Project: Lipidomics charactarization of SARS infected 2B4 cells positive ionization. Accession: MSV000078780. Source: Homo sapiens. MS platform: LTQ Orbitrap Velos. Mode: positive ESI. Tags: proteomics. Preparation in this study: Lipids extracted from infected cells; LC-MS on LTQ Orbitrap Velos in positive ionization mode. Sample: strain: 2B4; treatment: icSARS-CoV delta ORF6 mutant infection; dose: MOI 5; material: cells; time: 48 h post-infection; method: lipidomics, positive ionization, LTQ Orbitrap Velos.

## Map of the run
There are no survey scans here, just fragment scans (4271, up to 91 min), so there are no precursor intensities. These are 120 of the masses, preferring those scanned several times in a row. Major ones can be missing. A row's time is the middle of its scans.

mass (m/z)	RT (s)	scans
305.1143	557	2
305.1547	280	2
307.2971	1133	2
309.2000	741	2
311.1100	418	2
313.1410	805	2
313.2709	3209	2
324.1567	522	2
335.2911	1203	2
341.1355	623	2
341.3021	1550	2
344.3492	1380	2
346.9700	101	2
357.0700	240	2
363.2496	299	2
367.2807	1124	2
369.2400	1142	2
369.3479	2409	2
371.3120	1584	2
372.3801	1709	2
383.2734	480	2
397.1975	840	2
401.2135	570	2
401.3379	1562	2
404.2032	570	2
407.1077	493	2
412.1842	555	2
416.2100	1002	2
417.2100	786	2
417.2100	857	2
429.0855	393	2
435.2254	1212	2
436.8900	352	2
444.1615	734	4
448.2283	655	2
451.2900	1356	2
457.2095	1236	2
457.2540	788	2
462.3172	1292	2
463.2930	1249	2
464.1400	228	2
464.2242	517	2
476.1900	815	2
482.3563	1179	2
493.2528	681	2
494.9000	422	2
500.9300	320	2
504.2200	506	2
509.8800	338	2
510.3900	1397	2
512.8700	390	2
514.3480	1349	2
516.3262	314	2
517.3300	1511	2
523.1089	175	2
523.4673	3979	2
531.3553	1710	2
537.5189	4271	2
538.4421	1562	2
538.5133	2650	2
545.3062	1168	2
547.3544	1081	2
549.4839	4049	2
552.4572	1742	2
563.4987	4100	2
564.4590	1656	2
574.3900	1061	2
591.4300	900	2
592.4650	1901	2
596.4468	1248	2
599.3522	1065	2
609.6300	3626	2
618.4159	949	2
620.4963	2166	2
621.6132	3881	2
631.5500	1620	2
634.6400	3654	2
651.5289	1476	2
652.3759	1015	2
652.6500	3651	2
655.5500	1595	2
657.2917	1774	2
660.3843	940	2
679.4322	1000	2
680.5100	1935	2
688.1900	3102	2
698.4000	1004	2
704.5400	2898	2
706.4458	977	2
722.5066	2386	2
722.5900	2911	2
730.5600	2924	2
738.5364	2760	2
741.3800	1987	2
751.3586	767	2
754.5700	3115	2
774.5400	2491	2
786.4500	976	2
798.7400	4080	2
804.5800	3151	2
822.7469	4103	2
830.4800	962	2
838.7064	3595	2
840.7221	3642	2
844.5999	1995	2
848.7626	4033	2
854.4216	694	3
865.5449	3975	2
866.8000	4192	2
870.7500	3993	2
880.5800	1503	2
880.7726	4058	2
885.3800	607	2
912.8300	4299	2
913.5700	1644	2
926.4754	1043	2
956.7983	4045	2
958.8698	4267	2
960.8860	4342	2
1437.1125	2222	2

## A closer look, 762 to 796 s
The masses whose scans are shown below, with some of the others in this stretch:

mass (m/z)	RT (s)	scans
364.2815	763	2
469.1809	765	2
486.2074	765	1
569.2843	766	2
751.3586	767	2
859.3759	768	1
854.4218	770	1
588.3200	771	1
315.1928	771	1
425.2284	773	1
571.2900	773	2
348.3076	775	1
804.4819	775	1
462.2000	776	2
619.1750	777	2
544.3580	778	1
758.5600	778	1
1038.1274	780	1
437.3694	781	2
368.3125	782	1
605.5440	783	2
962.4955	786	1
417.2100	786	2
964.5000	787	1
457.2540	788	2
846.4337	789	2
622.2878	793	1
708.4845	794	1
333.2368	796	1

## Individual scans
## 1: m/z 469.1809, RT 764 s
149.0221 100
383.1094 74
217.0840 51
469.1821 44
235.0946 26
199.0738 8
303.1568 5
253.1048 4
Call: Ion formula probably C26H29O8+.
Assigned peaks: 469.1821: C26H29O8+ precursor; 383.1094: C21H19O7+; 303.1568: C18H23O4+; 253.1048: C13H17O5+; 235.0946: C13H15O4+; 217.0840: C13H13O3+; 199.0738: C13H11O2+; 149.0221: C8H5O3+

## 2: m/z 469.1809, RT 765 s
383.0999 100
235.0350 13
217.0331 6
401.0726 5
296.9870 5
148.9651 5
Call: Ion formula probably C26H29O8+. Another ion of the same compound would help confirm this. Much of the strong signal is not assigned to this ion.

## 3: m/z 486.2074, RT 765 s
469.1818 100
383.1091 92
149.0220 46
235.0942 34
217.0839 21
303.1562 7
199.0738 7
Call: C26H32NO8+; most likely C26H28O8 as [M+NH4]+. No structure assigned.
Assigned peaks: 469.1818: C26H29O8+; 383.1091: C21H19O7+; 303.1562: C18H23O4+; 235.0942: C13H15O4+; 217.0839: C13H13O3+; 199.0738: C13H11O2+; 149.0220: C8H5O3+
Structure candidates for C26H28O8 [M+NH4]+, most likely first: CC1(C)COC(=O)c2ccc(cc2)C(=O)OCC(C)(C)COC(=O)c2ccc(cc2)C(=O)OC1 (0.23); CC1(C)COC(=O)c2cccc(c2)C(=O)OCC(C)(C)COC(=O)c2cccc(c2)C(=O)OC1 (0.20); CC1(C)COC(=O)c2ccccc2C(=O)OCC(C)(C)COC(=O)c2ccccc2C(=O)OC1 (0.17); O=C1OCCCCCOC(=O)c2ccc(cc2)C(=O)OCCCCCOC(=O)c2ccc1cc2 (0.04); none of these (0.36)

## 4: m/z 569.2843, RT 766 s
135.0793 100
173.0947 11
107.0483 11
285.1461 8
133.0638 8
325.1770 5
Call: [M+H]+ of C36H40O6; a weak lead is CC(C)(c1ccc(O)cc1)c1ccc(OCC(O)COc2ccc(C(C)(C)c3ccc(OCC4CO4)cc3)cc2)cc1 or something close to it. Likely class: Benzene and substituted derivatives.
Assigned peaks: 325.1770: C21H25O3+; 285.1461: C18H21O3+; 173.0947: C12H13O+; 135.0793: C9H11O+; 133.0638: C9H9O+; 107.0483: C7H7O+

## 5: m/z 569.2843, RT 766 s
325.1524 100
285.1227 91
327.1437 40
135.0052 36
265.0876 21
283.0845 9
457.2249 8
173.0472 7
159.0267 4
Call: Ion formula probably C36H41O6+. This scan alone may not settle the call. Much of the strong signal is not assigned to this ion.

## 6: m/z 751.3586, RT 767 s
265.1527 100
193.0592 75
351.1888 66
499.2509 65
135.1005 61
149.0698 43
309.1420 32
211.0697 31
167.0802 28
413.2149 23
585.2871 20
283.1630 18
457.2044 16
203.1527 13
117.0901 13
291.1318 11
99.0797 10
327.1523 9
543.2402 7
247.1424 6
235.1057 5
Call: Ranked ion formulas (unconfirmed): C37H55N2O14+ 0.26. By mass alone: 167.0802 C8H11N2O2+, 135.1005 C6H15O3+, 117.0901 C6H13O2+, 99.0797 C6H11O+.

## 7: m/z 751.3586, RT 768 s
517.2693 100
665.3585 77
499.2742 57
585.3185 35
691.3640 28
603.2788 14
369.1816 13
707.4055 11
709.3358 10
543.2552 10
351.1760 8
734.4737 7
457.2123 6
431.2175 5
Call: Ranked ion formulas (unconfirmed): C37H55N2O14+ 0.22. Precursor loses C3H2O3 to 665.3585.

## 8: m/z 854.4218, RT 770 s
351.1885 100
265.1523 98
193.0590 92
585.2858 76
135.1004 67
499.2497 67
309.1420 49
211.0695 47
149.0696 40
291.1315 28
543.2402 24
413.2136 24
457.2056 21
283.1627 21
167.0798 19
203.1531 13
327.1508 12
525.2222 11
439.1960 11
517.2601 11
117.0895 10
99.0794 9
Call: By mass alone: 167.0798 C8H11N2O2+, 135.1004 C6H15O3+, 99.0794 C6H11O+.

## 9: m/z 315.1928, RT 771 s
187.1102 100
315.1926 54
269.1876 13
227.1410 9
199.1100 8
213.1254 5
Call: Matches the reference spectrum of 1,4a-dimethyl-9-oxo-7-propan-2-yl-3,4,10,10a-tetrahydro-2H-phenanthrene-1-carboxylic acid. Formula C20H26O3, ion [M+H]+, structure c1(C(C)C)ccc2c(c1)C(=O)CC1C(C)(C(=O)O)CCCC21C. Belongs to Lipids and lipid-like molecules / Prenol lipids.
Assigned peaks: 315.1926: C20H27O3+ precursor; 269.1876: C19H25O+; 227.1410: C16H19O+; 213.1254: C15H17O+; 199.1100: C14H15O+; 187.1102: C13H15O+

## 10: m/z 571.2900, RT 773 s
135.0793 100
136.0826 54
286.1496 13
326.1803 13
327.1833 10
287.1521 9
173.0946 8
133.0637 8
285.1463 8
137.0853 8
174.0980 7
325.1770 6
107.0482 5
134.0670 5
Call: Ranked ion formulas (unconfirmed): C30H43N4O5S+ 0.09. By mass alone: 135.0793 C9H11O+, 107.0482 C7H7O+.

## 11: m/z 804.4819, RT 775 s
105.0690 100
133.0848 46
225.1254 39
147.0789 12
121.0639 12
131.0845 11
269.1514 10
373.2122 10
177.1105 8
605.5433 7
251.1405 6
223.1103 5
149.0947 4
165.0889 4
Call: By mass alone: 133.0848 C6H13O3+, 131.0845 C10H11+, 121.0639 C8H9O+, 105.0690 C8H9+. Often a marker: 133.0848 (polyethylene glycol unit); isomers are possible.

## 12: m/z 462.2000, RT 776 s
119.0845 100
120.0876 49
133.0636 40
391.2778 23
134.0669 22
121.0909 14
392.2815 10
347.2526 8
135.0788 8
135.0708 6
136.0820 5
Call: Ion formula probably C26H28N3O5+. This scan alone may not settle the call.
Assigned peaks: 135.0788: C9H11O+; 133.0636: C9H9O+; 119.0845: C9H11+

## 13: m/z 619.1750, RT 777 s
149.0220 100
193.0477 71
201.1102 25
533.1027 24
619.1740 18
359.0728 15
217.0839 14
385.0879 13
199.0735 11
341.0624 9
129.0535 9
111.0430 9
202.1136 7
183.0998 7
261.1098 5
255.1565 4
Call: Ranked ion formulas (unconfirmed): C33H31O12+ 0.67. The first would be C33H30O12 as [M+H]+. If C33H31O12+: fragments: 533.1027 C28H21O11+, 385.0879 C20H17O8+, 359.0728 C18H15O8+, 341.0624 C18H13O7+, 261.1098 C15H17O4+, 217.0839 C13H13O3+, 201.1102 C10H17O4+, 199.0735 C13H11O2+, 193.0477 C10H9O4+, 183.0998 C10H15O3+, 149.0220 C8H5O3+, 129.0535 C6H9O3+, 111.0430 C6H7O2+.

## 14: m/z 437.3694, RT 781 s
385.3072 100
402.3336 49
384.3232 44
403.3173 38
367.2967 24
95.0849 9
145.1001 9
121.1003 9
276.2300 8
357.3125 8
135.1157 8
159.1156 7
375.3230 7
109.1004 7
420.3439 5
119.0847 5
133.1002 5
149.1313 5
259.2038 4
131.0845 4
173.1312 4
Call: Ion formula probably C26H49N2O3+. This scan alone may not settle the call.

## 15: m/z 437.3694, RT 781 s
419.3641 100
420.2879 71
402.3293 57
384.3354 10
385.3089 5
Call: Ion formula probably C26H49N2O3+. This scan alone may not settle the call.

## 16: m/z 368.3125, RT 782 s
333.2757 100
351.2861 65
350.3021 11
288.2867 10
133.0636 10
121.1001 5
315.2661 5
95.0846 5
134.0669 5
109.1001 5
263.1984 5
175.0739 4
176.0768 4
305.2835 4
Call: C22H42NO3+; most likely C22H38O3 as [M+NH4]+. No structure assigned.
Assigned peaks: 351.2861: C22H39O3+; 350.3021: C22H40NO2+; 333.2757: C22H37O2+; 315.2661: C22H35O+; 288.2867: C17H38NO2+; 133.0636: C9H9O+; 121.1001: C9H13+; 109.1001: C8H13+; 95.0846: C7H11+
Structure candidates for C22H38O3 [M+NH4]+, most likely first: 3,4-Dimethyl-5-pentyl-2-furanundecanoic acid, CCCCCc1oc(CCCCCCCCCCC(=O)O)c(C)c1C (0.11); 11-(5-hexyl-4-methylfuran-2-yl)undecanoic acid, CCCCCCc1oc(CCCCCCCCCCC(=O)O)cc1C (0.03); none of these (0.86)

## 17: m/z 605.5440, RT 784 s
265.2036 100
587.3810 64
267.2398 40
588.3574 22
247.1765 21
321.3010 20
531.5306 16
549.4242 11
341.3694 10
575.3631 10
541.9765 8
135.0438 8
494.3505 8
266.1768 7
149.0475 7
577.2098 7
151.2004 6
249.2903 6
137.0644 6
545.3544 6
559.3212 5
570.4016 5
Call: Composition C39H73O4+; not identified further. This scan alone may not settle the call.

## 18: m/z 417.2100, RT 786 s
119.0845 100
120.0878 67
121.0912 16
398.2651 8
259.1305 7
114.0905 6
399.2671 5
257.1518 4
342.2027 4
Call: Ranked ion formulas (unconfirmed): C21H29N4O5+ 0.24. By mass alone: 119.0845 C9H11+, 114.0905 C6H12NO+.

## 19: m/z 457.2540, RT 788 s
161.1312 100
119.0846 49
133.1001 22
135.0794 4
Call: Ion formula probably C27H37O6+. This scan alone may not settle the call.
Assigned peaks: 161.1312: C12H17+; 135.0794: C9H11O+; 133.1001: C10H13+; 119.0846: C9H11+

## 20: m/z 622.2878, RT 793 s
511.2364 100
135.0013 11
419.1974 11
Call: C36H45ClNO6+; most likely C36H41ClO6 as [M+NH4]+. No structure assigned. Likely class: Benzene and substituted derivatives. This scan alone may not settle the call.
Assigned peaks: 511.2364: C34H36ClO2+; 419.1974: C27H30ClNO+•
Structure candidates for C36H41ClO6 [M+NH4]+, most likely first: CC(C)(c1ccc(O)cc1)c1ccc(OCC(O)COc2ccc(C(C)(C)c3ccc(OCC(O)CCl)cc3)cc2)cc1 (in silico) (0.18); none of these (0.82)

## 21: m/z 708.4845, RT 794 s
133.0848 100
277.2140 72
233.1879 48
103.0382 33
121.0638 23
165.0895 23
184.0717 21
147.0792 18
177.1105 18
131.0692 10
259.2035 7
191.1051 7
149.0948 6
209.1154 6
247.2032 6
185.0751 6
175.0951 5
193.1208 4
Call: C36H70NO12+; most likely C36H66O12 as [M+NH4]+. No structure assigned.
Assigned peaks: 277.2140: C18H29O2+; 259.2035: C18H27O+; 247.2032: C17H27O+; 233.1879: C16H25O+; 209.1154: C12H17O3+; 193.1208: C12H17O2+; 191.1051: C12H15O2+; 177.1105: C8H17O4+; 175.0951: C8H15O4+; 165.0895: C10H13O2+; 149.0948: C10H13O+; 147.0792: C10H11O+; 133.0848: C6H13O3+; 131.0692: C6H11O3+; 121.0638: C8H9O+; 103.0382: C4H7O3+
Structure candidates for C36H66O12 [M+NH4]+, most likely first: Octoxynol-11, CC(C)(C)CC(C)(C)c1ccc(OCCOCCOCCOCCOCCOCCOCCOCCOCCOCCOCCO)cc1 (0.44); CCCCCCCCc1ccc(OCCOCCOCCOCCOCCOCCOCCOCCOCCOCCOCCO)cc1 (0.20); none of these (0.36)

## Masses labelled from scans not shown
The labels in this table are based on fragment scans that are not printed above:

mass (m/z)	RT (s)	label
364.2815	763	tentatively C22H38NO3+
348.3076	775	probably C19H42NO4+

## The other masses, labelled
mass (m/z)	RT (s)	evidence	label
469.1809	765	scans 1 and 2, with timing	probably [M+H]+ of the molecule that gives 486.2074 (C26H28O8)
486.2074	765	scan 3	probably C26H28O8 [M+NH4]+
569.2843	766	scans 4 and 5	tentatively CC(C)(c1ccc(O)cc1)c1ccc(OCC(O)COc2ccc(C(C)(C)c3ccc(OCC4CO4)cc3)cc2)cc1 or an isomer, C36H40O6 [M+H]+, usually a lab contaminant
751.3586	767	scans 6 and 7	unassigned
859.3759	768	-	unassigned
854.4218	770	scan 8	unassigned
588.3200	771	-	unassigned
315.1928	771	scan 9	putatively 1,4a-dimethyl-9-oxo-7-propan-2-yl-3,4,10,10a-tetrahydro-2H-phenanthrene-1-carboxylic acid, C20H26O3 [M+H]+
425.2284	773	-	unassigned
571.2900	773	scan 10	unassigned
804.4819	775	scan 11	unassigned
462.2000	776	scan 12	tentatively C26H28N3O5+
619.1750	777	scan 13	unassigned
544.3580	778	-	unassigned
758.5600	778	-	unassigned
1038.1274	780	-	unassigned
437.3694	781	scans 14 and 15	tentatively C26H49N2O3+
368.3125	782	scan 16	probably C22H38O3 [M+NH4]+
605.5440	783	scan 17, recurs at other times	probably C39H73O4+ (perhaps background, or a peak's tail)
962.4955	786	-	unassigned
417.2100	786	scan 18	unassigned
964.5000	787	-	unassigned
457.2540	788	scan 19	tentatively C27H37O6+
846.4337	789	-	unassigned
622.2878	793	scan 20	probably C36H41ClO6 [M+NH4]+
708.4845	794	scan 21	probably C36H66O12 [M+NH4]+
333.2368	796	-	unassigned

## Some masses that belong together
- At 765 s, 2 masses probably come from one molecule, C26H28O8: 486.2074 [M+NH4]+ and 469.1809 [M+H]+.